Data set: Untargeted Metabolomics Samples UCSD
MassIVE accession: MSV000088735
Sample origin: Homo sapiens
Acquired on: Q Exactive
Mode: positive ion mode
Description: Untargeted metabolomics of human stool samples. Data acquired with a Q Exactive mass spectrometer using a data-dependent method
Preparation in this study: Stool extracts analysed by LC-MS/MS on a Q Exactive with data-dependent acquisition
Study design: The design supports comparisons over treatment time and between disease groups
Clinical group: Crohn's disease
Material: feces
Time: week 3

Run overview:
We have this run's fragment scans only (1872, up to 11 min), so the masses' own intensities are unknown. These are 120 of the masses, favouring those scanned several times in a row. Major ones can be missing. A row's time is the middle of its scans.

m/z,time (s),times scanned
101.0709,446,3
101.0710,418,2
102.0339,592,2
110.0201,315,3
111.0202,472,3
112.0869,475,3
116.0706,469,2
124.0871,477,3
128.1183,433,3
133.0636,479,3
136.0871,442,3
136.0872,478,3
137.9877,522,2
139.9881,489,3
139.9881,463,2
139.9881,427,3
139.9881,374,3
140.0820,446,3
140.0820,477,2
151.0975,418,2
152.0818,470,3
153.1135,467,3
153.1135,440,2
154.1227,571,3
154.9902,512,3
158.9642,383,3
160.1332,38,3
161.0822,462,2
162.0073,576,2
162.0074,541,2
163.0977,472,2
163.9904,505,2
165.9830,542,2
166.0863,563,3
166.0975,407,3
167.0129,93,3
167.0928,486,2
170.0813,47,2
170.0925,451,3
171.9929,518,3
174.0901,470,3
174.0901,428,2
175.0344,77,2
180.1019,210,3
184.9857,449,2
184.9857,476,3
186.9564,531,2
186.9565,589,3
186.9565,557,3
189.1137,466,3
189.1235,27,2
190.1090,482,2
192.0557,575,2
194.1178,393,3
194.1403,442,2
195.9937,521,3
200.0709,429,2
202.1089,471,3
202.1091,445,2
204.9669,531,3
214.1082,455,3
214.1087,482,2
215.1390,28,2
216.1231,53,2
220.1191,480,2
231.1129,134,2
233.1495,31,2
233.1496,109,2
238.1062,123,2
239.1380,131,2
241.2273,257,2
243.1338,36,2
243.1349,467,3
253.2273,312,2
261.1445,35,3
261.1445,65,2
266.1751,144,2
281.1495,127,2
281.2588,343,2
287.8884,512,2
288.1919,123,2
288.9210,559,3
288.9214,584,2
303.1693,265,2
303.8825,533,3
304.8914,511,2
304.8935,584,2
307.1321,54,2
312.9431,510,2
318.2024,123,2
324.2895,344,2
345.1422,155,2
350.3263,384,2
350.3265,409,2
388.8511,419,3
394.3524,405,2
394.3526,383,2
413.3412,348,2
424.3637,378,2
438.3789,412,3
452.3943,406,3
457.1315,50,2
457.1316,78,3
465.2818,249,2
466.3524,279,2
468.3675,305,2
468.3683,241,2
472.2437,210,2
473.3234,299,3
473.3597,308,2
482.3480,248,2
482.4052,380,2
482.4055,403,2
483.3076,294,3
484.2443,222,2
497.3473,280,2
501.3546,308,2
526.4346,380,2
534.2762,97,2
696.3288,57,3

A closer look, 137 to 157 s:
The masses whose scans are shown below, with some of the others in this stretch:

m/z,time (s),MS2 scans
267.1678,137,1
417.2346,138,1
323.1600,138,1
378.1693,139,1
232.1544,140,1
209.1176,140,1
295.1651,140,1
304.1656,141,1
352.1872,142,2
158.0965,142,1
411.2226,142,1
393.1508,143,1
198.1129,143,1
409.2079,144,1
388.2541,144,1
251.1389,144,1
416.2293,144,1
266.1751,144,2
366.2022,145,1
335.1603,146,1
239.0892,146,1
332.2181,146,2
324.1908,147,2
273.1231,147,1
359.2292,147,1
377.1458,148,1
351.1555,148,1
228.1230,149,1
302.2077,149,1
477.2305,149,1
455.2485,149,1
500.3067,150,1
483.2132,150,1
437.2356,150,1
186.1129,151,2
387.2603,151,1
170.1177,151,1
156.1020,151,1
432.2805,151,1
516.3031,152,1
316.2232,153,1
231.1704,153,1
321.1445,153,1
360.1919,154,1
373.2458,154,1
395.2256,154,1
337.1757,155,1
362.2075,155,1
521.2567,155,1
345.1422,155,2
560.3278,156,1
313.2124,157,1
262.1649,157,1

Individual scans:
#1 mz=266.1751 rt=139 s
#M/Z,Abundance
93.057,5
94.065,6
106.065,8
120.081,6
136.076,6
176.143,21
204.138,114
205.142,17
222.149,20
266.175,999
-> Likely formula C15H23NO3 ([M+H]+, ion C15H24NO3+). Confidence 0.73.
Peak formulas, by exact mass: m/z 266.175 C15H24NO3+ precursor; m/z 222.149 C13H20NO2+; m/z 204.138 C13H18NO+; m/z 176.143 C12H18N+; m/z 136.076 C8H10NO+; m/z 120.081 C8H10N+; m/z 106.065 C7H8N+; m/z 94.065 C6H8N+

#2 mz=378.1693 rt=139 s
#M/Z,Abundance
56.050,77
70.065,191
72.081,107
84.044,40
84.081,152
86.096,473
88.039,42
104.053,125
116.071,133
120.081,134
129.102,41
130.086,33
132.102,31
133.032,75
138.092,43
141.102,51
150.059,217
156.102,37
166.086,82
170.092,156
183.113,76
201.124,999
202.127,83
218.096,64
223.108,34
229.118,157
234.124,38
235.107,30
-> Likely formula C15H27N3O6S ([M+H]+, ion C15H28N3O6S+). Confidence 0.91. Class: Polypeptides.
Peak formulas, by exact mass: m/z 229.118 C10H17N2O4+; m/z 218.096 C8H16N3O2S+; m/z 201.124 C9H17N2O3+; m/z 183.113 C9H15N2O2+; m/z 170.092 C7H12N3O2+; m/z 166.086 C9H12NO2+; m/z 150.059 C5H12NO2S+; m/z 141.102 C7H13N2O+; m/z 138.092 C8H12NO+; m/z 133.032 C5H9O2S+; m/z 129.102 C6H13N2O+; m/z 120.081 C8H10N+; m/z 116.071 C5H10NO2+; m/z 104.053 C4H10NS+; m/z 88.039 C3H6NO2+; m/z 86.096 C5H12N+; m/z 84.081 C5H10N+; m/z 84.044 C4H6NO+; m/z 72.081 C4H10N+; m/z 70.065 C4H8N+; m/z 56.050 C3H6N+
Ranked candidates for C15H27N3O6S [M+H]+: Asp-Leu-Met, CSCCC(NC(=O)C(CC(C)C)NC(=O)C(N)CC(=O)O)C(=O)O, p=0.10; something else, p=0.90

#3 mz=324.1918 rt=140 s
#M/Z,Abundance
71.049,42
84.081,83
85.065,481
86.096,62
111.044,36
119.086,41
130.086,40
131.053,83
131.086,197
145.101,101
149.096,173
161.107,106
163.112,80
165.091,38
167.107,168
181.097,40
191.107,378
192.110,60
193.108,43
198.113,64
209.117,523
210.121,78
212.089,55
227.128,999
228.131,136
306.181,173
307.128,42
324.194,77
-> Best ion formula, uncertain: C16H26N3O4+. Confidence 0.55.
Peak formulas, by exact mass: m/z 324.194 C16H26N3O4+ precursor; m/z 306.181 C16H24N3O3+; m/z 227.128 C12H19O4+; m/z 209.117 C12H17O3+; m/z 198.113 C10H16NO3+; m/z 191.107 C12H15O2+; m/z 167.107 C10H15O2+; m/z 163.112 C11H15O+; m/z 161.107 C10H13N2+; m/z 149.096 C10H13O+; m/z 145.101 C11H13+; m/z 131.086 C10H11+; m/z 119.086 C9H11+; m/z 86.096 C5H12N+; m/z 85.065 C5H9O+; m/z 84.081 C5H10N+; m/z 71.049 C4H7O+

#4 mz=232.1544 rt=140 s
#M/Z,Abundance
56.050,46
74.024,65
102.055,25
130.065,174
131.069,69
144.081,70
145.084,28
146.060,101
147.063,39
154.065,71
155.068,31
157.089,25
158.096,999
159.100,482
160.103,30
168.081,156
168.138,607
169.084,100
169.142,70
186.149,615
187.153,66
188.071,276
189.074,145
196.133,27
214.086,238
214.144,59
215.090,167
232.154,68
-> The ion is C11H22NO4+.

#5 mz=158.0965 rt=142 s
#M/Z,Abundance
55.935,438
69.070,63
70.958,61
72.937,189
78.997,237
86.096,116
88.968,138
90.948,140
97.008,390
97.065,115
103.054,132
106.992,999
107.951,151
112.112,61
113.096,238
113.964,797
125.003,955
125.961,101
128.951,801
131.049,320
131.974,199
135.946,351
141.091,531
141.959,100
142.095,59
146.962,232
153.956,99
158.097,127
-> Best ion formula, uncertain: C11H12N+. May be an in-source fragment. Some main peaks are unassigned, so the spectrum may be mixed.

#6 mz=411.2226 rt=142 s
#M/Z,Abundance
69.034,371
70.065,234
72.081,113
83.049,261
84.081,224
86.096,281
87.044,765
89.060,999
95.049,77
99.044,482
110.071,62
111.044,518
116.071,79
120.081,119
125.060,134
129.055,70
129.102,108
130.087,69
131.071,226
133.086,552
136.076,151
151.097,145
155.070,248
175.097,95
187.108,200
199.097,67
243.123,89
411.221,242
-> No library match. Formula: undetermined. Fragments with one fitting formula: 155.070 C8H11O3+, 151.097 C6H15O4+, 136.076 C8H10NO+, 133.086 C6H13O3+, 131.071 C6H11O3+, 130.087 C6H12NO2+, 129.102 C6H13N2O+, 129.055 C6H9O3+, 125.060 C7H9O2+, 120.081 C8H10N+, 116.071 C5H10NO2+, 111.044 C6H7O2+, 110.071 C5H8N3+, 99.044 C5H7O2+, 95.049 C6H7O+, 89.060 C4H9O2+, 87.044 C4H7O2+, 86.096 C5H12N+, 84.081 C5H10N+, 83.049 C5H7O+, 72.081 C4H10N+, 70.065 C4H8N+, 69.034 C4H5O+.

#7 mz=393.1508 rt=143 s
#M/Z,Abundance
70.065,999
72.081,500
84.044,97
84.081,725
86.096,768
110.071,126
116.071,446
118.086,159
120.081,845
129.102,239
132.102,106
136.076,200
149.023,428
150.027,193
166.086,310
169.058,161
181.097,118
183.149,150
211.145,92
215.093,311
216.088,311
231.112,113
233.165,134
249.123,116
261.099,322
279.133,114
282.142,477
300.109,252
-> Best ion formula, uncertain: C16H21N6O6+. Confidence 0.61.
Peak formulas, by exact mass: m/z 300.109 C14H14N5O3+; m/z 279.133 C12H17N5O3+•; m/z 261.099 C12H13N4O3+; m/z 249.123 C13H17N2O3+; m/z 233.165 C14H21N2O+; m/z 231.112 C13H15N2O2+; m/z 216.088 C10H10N5O+; m/z 215.093 C11H11N4O+; m/z 181.097 C9H13N2O2+; m/z 166.086 C9H12NO2+; m/z 149.023 C8H5O3+; m/z 136.076 C8H10NO+; m/z 132.102 C6H14NO2+; m/z 129.102 C6H13N2O+; m/z 120.081 C8H10N+; m/z 118.086 C5H12NO2+; m/z 116.071 C5H10NO2+; m/z 110.071 C5H8N3+; m/z 86.096 C5H12N+; m/z 84.081 C5H10N+; m/z 84.044 C4H6NO+; m/z 72.081 C4H10N+; m/z 70.065 C4H8N+
Ranked candidates for C16H20N6O6 [M+H]+: COC(=O)NC(C(=O)OC)C(O)Cc1c(C)nc2n(C)c3nc[nH]c3c(=O)n12, p=0.52; something else, p=0.48

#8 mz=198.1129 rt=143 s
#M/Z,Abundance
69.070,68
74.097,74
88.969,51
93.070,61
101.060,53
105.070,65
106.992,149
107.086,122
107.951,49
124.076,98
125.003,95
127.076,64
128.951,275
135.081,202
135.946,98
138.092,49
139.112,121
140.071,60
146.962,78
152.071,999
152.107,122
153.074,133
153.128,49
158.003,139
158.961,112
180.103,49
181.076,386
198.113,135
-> Best ion formula, uncertain: C10H16NO3+. Confidence 0.82.
Peak formulas, by exact mass: m/z 198.113 C10H16NO3+ precursor; m/z 180.103 C10H14NO2+; m/z 152.107 C9H14NO+; m/z 152.071 C8H10NO2+; m/z 140.071 C7H10NO2+; m/z 139.112 C9H15O+; m/z 138.092 C8H12NO+; m/z 135.081 C9H11O+; m/z 127.076 C7H11O2+; m/z 124.076 C7H10NO+; m/z 107.086 C8H11+; m/z 105.070 C8H9+; m/z 101.060 C5H9O2+; m/z 93.070 C7H9+; m/z 74.097 C4H12N+; m/z 69.070 C5H9+

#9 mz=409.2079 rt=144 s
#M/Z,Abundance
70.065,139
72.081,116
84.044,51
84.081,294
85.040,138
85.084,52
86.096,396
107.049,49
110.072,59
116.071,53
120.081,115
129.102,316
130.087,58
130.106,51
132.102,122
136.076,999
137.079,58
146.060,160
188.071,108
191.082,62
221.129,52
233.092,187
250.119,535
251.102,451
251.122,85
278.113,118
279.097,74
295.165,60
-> Likely formula C19H28N4O6 ([M+H]+, ion C19H29N4O6+). Confidence 0.98. Class: Polypeptides.
Peak formulas, by exact mass: m/z 295.165 C15H23N2O4+; m/z 279.097 C13H15N2O5+; m/z 278.113 C13H16N3O4+; m/z 251.102 C12H15N2O4+; m/z 250.119 C12H16N3O3+; m/z 233.092 C12H13N2O3+; m/z 221.129 C12H17N2O2+; m/z 191.082 C10H11N2O2+; m/z 188.071 C11H10NO2+; m/z 146.060 C9H8NO+; m/z 136.076 C8H10NO+; m/z 132.102 C6H14NO2+; m/z 130.087 C6H12NO2+; m/z 129.102 C6H13N2O+; m/z 120.081 C8H10N+; m/z 116.071 C5H10NO2+; m/z 110.072 C5H8N3+; m/z 107.049 C7H7O+; m/z 86.096 C5H12N+; m/z 85.040 C3H5N2O+; m/z 84.081 C5H10N+; m/z 84.044 C4H6NO+; m/z 72.081 C4H10N+; m/z 70.065 C4H8N+
Ranked candidates for C19H28N4O6 [M+H]+: Asn-Tyr-Ile, CCC(C)C(NC(=O)C(Cc1ccc(O)cc1)NC(=O)C(N)CC(N)=O)C(=O)O, p=0.10; Asn-Tyr-Leu, CC(C)CC(NC(=O)C(Cc1ccc(O)cc1)NC(=O)C(N)CC(N)=O)C(=O)O, p=0.07; something else, p=0.83

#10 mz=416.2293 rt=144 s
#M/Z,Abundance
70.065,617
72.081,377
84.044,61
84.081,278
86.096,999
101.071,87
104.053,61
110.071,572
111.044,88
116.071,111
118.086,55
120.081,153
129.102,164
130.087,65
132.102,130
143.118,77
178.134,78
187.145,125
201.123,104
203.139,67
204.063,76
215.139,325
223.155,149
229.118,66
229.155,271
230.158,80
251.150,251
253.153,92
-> [M+H]+ of C21H29N5O4; a weak lead is CC(C)CC(NC(=O)C(N)Cc1cnc[nH]1)C(=O)NC(Cc1ccccc1)C(=O)O or something close to it. Confidence 0.52. Class: Polypeptides.
Peak formulas, by exact mass: m/z 251.150 C12H19N4O2+; m/z 229.155 C11H21N2O3+; m/z 229.118 C10H17N2O4+; m/z 223.155 C11H19N4O+; m/z 215.139 C10H19N2O3+; m/z 203.139 C9H19N2O3+; m/z 201.123 C9H17N2O3+; m/z 187.145 C9H19N2O2+; m/z 178.134 C10H16N3+; m/z 143.118 C7H15N2O+; m/z 132.102 C6H14NO2+; m/z 130.087 C6H12NO2+; m/z 129.102 C6H13N2O+; m/z 120.081 C8H10N+; m/z 118.086 C5H12NO2+; m/z 116.071 C5H10NO2+; m/z 111.044 C6H7O2+; m/z 110.071 C5H8N3+; m/z 101.071 C4H9N2O+; m/z 86.096 C5H12N+; m/z 84.081 C5H10N+; m/z 84.044 C4H6NO+; m/z 72.081 C4H10N+; m/z 70.065 C4H8N+
Ranked candidates for C21H29N5O4 [M+H]+: CC(C)CC(NC(=O)C(N)Cc1cnc[nH]1)C(=O)NC(Cc1ccccc1)C(=O)O, p=0.13; CC(C)CC(N)C(=O)NC(Cc1cnc[nH]1)C(=O)NC(Cc1ccccc1)C(=O)O, p=0.09; CCC(C)C(NC(=O)C(N)Cc1cnc[nH]1)C(=O)NC(Cc1ccccc1)C(=O)O, p=0.06; something else, p=0.72

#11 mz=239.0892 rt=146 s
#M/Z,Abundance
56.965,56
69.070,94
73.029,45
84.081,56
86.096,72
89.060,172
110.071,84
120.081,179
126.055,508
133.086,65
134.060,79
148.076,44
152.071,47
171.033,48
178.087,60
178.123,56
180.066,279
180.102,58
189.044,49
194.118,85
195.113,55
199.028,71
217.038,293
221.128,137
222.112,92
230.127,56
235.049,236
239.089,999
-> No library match. Formula: undetermined. Fragments with one fitting formula: 133.086 C6H13O3+, 120.081 C8H10N+, 110.071 C5H8N3+, 89.060 C4H9O2+, 86.096 C5H12N+, 84.081 C5H10N+, 73.029 C3H5O2+, 69.070 C5H9+.

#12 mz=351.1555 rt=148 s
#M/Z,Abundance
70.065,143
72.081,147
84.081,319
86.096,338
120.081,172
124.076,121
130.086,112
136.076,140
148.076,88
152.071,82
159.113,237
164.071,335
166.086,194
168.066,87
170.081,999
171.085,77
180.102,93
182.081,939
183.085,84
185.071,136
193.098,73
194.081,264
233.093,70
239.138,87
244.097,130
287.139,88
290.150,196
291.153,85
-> Likely formula C17H22N2O6 ([M+H]+, ion C17H23N2O6+). A better scan would help confirm this. Confidence 0.75.
Peak formulas, by exact mass: m/z 287.139 C16H19N2O3+; m/z 244.097 C14H14NO3+; m/z 233.093 C12H13N2O3+; m/z 194.081 C10H12NO3+; m/z 193.098 C10H13N2O2+; m/z 185.071 C11H9N2O+; m/z 182.081 C9H12NO3+; m/z 180.102 C10H14NO2+; m/z 170.081 C8H12NO3+; m/z 168.066 C8H10NO3+; m/z 166.086 C9H12NO2+; m/z 164.071 C9H10NO2+; m/z 159.113 C7H15N2O2+; m/z 152.071 C8H10NO2+; m/z 148.076 C9H10NO+; m/z 136.076 C8H10NO+; m/z 130.086 C6H12NO2+; m/z 124.076 C7H10NO+; m/z 120.081 C8H10N+; m/z 86.096 C5H12N+; m/z 84.081 C5H10N+; m/z 72.081 C4H10N+; m/z 70.065 C4H8N+

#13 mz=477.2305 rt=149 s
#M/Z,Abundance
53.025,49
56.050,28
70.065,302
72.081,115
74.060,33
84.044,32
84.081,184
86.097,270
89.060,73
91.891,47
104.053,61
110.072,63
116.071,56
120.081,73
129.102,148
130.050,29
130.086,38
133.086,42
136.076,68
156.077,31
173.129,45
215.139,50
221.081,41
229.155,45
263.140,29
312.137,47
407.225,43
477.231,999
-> Best ion formula, uncertain: C25H34NO8+. What was isolated is the M+1 isotope of that ion. Confidence 0.70.

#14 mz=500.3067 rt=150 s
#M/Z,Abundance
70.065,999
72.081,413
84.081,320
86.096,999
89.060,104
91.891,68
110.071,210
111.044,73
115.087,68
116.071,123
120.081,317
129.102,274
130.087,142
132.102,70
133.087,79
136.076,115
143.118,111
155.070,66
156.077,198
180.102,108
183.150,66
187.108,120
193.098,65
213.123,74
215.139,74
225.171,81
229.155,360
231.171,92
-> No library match. Formula: undetermined. Fragments with one fitting formula: 156.077 C6H10N3O2+, 155.070 C8H11O3+, 143.118 C7H15N2O+, 136.076 C8H10NO+, 133.087 C6H13O3+, 132.102 C6H14NO2+, 130.087 C6H12NO2+, 129.102 C6H13N2O+, 120.081 C8H10N+, 116.071 C5H10NO2+, 115.087 C5H11N2O+, 111.044 C6H7O2+, 110.071 C5H8N3+, 89.060 C4H9O2+, 86.096 C5H12N+, 84.081 C5H10N+, 72.081 C4H10N+, 70.065 C4H8N+.

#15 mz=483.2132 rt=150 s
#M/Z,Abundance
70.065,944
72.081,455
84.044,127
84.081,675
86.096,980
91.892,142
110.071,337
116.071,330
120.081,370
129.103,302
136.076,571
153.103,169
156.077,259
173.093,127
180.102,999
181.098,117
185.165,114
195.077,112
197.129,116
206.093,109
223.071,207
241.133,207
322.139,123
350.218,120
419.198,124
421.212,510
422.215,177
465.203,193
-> Likely formula C26H30N2O7 ([M+H]+, ion C26H31N2O7+). A better scan would help confirm this. Confidence 0.83.
Peak formulas, by exact mass: m/z 465.203 C26H29N2O6+; m/z 421.212 C25H29N2O4+; m/z 419.198 C25H27N2O4+; m/z 241.133 C15H17N2O+; m/z 223.071 C10H11N2O4+; m/z 197.129 C10H17N2O2+; m/z 195.077 C9H11N2O3+; m/z 185.165 C10H21N2O+; m/z 181.098 C9H13N2O2+; m/z 180.102 C10H14NO2+; m/z 173.093 C7H13N2O3+; m/z 153.103 C8H13N2O+; m/z 136.076 C8H10NO+; m/z 129.103 C6H13N2O+; m/z 120.081 C8H10N+; m/z 116.071 C5H10NO2+; m/z 86.096 C5H12N+; m/z 84.081 C5H10N+; m/z 84.044 C4H6NO+; m/z 72.081 C4H10N+; m/z 70.065 C4H8N+

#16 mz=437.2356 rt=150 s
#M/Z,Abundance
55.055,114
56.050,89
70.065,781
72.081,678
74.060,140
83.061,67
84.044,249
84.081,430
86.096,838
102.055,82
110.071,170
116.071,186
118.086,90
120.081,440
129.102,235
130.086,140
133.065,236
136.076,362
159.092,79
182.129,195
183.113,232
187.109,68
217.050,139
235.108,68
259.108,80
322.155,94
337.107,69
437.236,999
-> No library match. Candidate ion formulas, none certain: C16H33N6O8+ 0.22. Fragments with one fitting formula: 159.092 C10H11N2+, 136.076 C8H10NO+, 130.086 C6H12NO2+, 129.102 C6H13N2O+, 120.081 C8H10N+, 118.086 C5H12NO2+, 116.071 C5H10NO2+, 110.071 C5H8N3+, 102.055 C4H8NO2+, 86.096 C5H12N+, 84.081 C5H10N+, 84.044 C4H6NO+, 83.061 C4H7N2+, 74.060 C3H8NO+, 72.081 C4H10N+, 70.065 C4H8N+, 56.050 C3H6N+, 55.055 C4H7+.

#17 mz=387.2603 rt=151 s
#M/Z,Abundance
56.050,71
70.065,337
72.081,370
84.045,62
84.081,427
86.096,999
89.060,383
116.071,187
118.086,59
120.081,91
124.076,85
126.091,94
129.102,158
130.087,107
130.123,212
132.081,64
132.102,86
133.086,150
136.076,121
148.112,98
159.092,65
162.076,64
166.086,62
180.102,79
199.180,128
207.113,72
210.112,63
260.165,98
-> Best ion formula, uncertain: C18H35N4O5+. Another ion of the same compound would help confirm this. Confidence 0.66.
Peak formulas, by exact mass: m/z 260.165 C16H22NO2+; m/z 210.112 C11H16NO3+; m/z 207.113 C11H15N2O2+; m/z 199.180 C11H23N2O+; m/z 180.102 C10H14NO2+; m/z 166.086 C9H12NO2+; m/z 162.076 C6H12NO4+; m/z 159.092 C10H11N2+; m/z 148.112 C10H14N+; m/z 136.076 C8H10NO+; m/z 132.102 C6H14NO2+; m/z 132.081 C9H10N+; m/z 130.123 C7H16NO+; m/z 130.087 C6H12NO2+; m/z 129.102 C6H13N2O+; m/z 126.091 C7H12NO+; m/z 124.076 C7H10NO+; m/z 120.081 C8H10N+; m/z 118.086 C5H12NO2+; m/z 116.071 C5H10NO2+; m/z 86.096 C5H12N+; m/z 84.081 C5H10N+; m/z 84.045 C4H6NO+; m/z 72.081 C4H10N+; m/z 70.065 C4H8N+; m/z 56.050 C3H6N+

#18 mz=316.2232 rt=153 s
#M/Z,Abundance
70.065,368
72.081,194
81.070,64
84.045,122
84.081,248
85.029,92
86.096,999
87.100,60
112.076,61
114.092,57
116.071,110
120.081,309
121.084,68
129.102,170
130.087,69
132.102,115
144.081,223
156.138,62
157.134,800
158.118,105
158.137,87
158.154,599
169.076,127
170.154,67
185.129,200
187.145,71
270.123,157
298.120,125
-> Likely formula C15H29N3O4 ([M+H]+, ion C15H30N3O4+). A better scan would help confirm this. Confidence 0.89.
Peak formulas, by exact mass: m/z 187.145 C9H19N2O2+; m/z 185.129 C9H17N2O2+; m/z 170.154 C10H20NO+; m/z 169.076 C11H9N2+; m/z 158.154 C9H20NO+; m/z 158.118 C8H16NO2+; m/z 157.134 C8H17N2O+; m/z 156.138 C9H18NO+; m/z 144.081 C10H10N+; m/z 132.102 C6H14NO2+; m/z 130.087 C6H12NO2+; m/z 129.102 C6H13N2O+; m/z 120.081 C8H10N+; m/z 116.071 C5H10NO2+; m/z 114.092 C6H12NO+; m/z 112.076 C6H10NO+; m/z 86.096 C5H12N+; m/z 85.029 C4H5O2+; m/z 84.081 C5H10N+; m/z 84.045 C4H6NO+; m/z 81.070 C6H9+; m/z 72.081 C4H10N+; m/z 70.065 C4H8N+

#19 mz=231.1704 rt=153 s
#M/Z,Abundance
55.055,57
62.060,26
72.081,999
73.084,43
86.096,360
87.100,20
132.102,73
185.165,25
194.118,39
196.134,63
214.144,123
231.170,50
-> Likely formula C11H22N2O3 ([M+H]+, ion C11H23N2O3+). Confidence 1.00. Class: Carboxylic acids and derivatives.
Peak formulas, by exact mass: m/z 231.170 C11H23N2O3+ precursor; m/z 214.144 C11H20NO3+; m/z 196.134 C11H18NO2+; m/z 132.102 C6H14NO2+; m/z 86.096 C5H12N+; m/z 72.081 C4H10N+; m/z 55.055 C4H7+
Ranked candidates for C11H22N2O3 [M+H]+: Valylleucine, CC(C)CC(NC(=O)C(N)C(C)C)C(=O)O, p=0.17; ValylIsoleucine, CCC(C)C(NC(=O)C(N)C(C)C)C(=O)O, p=0.11; something else, p=0.72

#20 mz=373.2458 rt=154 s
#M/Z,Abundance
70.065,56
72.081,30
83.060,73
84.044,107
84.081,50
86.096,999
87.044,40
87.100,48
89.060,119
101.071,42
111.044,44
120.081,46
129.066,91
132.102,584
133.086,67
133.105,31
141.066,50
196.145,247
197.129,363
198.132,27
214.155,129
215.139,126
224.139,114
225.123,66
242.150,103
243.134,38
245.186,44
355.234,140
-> [M+H]+ of C17H32N4O5; a weak lead is Gln-Leu-Ile, CCC(C)C(NC(=O)C(CC(C)C)NC(=O)C(N)CCC(N)=O)C(=O)O or something close to it. Confidence 0.51. Class: Carboxylic acids and derivatives.
Peak formulas, by exact mass: m/z 355.234 C17H31N4O4+; m/z 245.186 C12H25N2O3+; m/z 242.150 C11H20N3O3+; m/z 225.123 C11H17N2O3+; m/z 224.139 C11H18N3O2+; m/z 215.139 C10H19N2O3+; m/z 214.155 C10H20N3O2+; m/z 197.129 C10H17N2O2+; m/z 196.145 C10H18N3O+; m/z 141.066 C6H9N2O2+; m/z 132.102 C6H14NO2+; m/z 129.066 C5H9N2O2+; m/z 120.081 C8H10N+; m/z 111.044 C6H7O2+; m/z 101.071 C4H9N2O+; m/z 87.044 C4H7O2+; m/z 86.096 C5H12N+; m/z 84.081 C5H10N+; m/z 84.044 C4H6NO+; m/z 83.060 C4H7N2+; m/z 70.065 C4H8N+

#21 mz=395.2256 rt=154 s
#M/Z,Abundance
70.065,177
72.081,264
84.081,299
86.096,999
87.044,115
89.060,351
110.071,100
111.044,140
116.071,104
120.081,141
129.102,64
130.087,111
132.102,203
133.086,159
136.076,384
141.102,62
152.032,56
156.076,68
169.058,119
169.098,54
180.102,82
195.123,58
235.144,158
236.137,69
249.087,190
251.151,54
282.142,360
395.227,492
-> Likely formula C17H32N4O5 ([M+Na]+, ion C17H32N4NaO5+). Confidence 0.85.
Peak formulas, by exact mass: m/z 395.227 C17H32N4NaO5+ precursor; m/z 282.142 C11H21N3NaO4+; m/z 251.151 C12H19N4O2+; m/z 236.137 C10H19N3NaO2+; m/z 235.144 C13H19N2O2+; m/z 195.123 C8H19O5+; m/z 180.102 C10H14NO2+; m/z 169.098 C8H13N2O2+; m/z 169.058 C5H10N2NaO3+; m/z 156.076 C6H10N3O2+; m/z 152.032 C5H7NNaO3+; m/z 141.102 C7H13N2O+; m/z 136.076 C8H10NO+; m/z 132.102 C6H14NO2+; m/z 130.087 C6H12NO2+; m/z 129.102 C6H13N2O+; m/z 120.081 C8H10N+; m/z 116.071 C5H10NO2+; m/z 111.044 C6H7O2+; m/z 110.071 C5H8N3+; m/z 87.044 C4H7O2+; m/z 86.096 C5H12N+; m/z 84.081 C5H10N+; m/z 72.081 C4H10N+; m/z 70.065 C4H8N+

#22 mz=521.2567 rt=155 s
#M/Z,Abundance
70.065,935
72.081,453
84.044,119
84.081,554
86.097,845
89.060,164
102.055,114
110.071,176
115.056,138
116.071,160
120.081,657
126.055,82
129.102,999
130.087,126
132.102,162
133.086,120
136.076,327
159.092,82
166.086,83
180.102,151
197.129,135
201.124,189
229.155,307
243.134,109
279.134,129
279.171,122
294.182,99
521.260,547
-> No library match. Formula: undetermined. Fragments with one fitting formula: 159.092 C10H11N2+, 136.076 C8H10NO+, 133.086 C6H13O3+, 132.102 C6H14NO2+, 130.087 C6H12NO2+, 129.102 C6H13N2O+, 126.055 C6H8NO2+, 120.081 C8H10N+, 116.071 C5H10NO2+, 110.071 C5H8N3+, 102.055 C4H8NO2+, 89.060 C4H9O2+, 86.097 C5H12N+, 84.081 C5H10N+, 84.044 C4H6NO+, 72.081 C4H10N+, 70.065 C4H8N+.

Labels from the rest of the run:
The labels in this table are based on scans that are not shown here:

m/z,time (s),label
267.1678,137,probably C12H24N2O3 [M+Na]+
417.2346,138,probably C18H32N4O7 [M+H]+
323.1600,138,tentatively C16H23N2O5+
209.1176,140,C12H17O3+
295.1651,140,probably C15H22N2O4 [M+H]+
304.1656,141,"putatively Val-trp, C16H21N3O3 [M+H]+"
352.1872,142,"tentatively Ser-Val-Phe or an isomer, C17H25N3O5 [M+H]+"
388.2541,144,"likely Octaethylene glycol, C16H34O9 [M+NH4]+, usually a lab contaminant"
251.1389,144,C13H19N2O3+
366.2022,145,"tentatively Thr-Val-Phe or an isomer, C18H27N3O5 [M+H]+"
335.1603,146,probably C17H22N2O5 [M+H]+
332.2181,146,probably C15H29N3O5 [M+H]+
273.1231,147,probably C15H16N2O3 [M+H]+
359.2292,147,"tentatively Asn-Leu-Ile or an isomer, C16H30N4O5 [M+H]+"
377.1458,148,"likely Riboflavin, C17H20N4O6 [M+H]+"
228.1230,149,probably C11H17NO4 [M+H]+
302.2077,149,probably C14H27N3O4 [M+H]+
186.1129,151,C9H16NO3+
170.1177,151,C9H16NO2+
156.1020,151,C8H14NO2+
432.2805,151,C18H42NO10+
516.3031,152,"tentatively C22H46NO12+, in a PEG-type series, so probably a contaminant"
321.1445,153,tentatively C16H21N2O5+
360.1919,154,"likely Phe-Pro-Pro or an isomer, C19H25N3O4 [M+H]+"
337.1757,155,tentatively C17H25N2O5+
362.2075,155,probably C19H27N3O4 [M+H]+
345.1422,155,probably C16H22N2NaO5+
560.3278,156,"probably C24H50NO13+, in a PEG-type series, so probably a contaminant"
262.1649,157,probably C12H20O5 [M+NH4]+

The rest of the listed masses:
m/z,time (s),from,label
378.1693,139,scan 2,probably C15H27N3O6S [M+H]+
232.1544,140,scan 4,probably C11H22NO4+
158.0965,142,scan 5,tentatively C11H12N+ (the spectrum may be mixed)
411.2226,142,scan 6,unknown
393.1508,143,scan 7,tentatively C16H21N6O6+
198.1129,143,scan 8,tentatively C10H16NO3+
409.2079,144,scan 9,probably C19H28N4O6 [M+H]+
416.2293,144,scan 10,"tentatively CC(C)CC(NC(=O)C(N)Cc1cnc[nH]1)C(=O)NC(Cc1ccccc1)C(=O)O or an isomer, C21H29N5O4 [M+H]+"
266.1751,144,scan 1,probably C15H23NO3 [M+H]+
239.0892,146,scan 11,unknown
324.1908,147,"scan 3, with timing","tentatively C16H26N3O4+, though it may just be [M+Na]+ of the molecule that gives 302.2077 (C14H27N3O4)"
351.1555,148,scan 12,probably C17H22N2O6 [M+H]+
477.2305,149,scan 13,perhaps an isotope peak of C25H34NO8+
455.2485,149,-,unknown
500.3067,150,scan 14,unknown
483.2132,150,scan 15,probably C26H30N2O7 [M+H]+
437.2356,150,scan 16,unknown
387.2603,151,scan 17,tentatively C18H35N4O5+
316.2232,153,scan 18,probably C15H29N3O4 [M+H]+
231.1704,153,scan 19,probably C11H22N2O3 [M+H]+
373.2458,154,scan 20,"tentatively Gln-Leu-Ile or an isomer, C17H32N4O5 [M+H]+"
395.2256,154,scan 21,probably C17H32N4O5 [M+Na]+
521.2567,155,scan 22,unknown
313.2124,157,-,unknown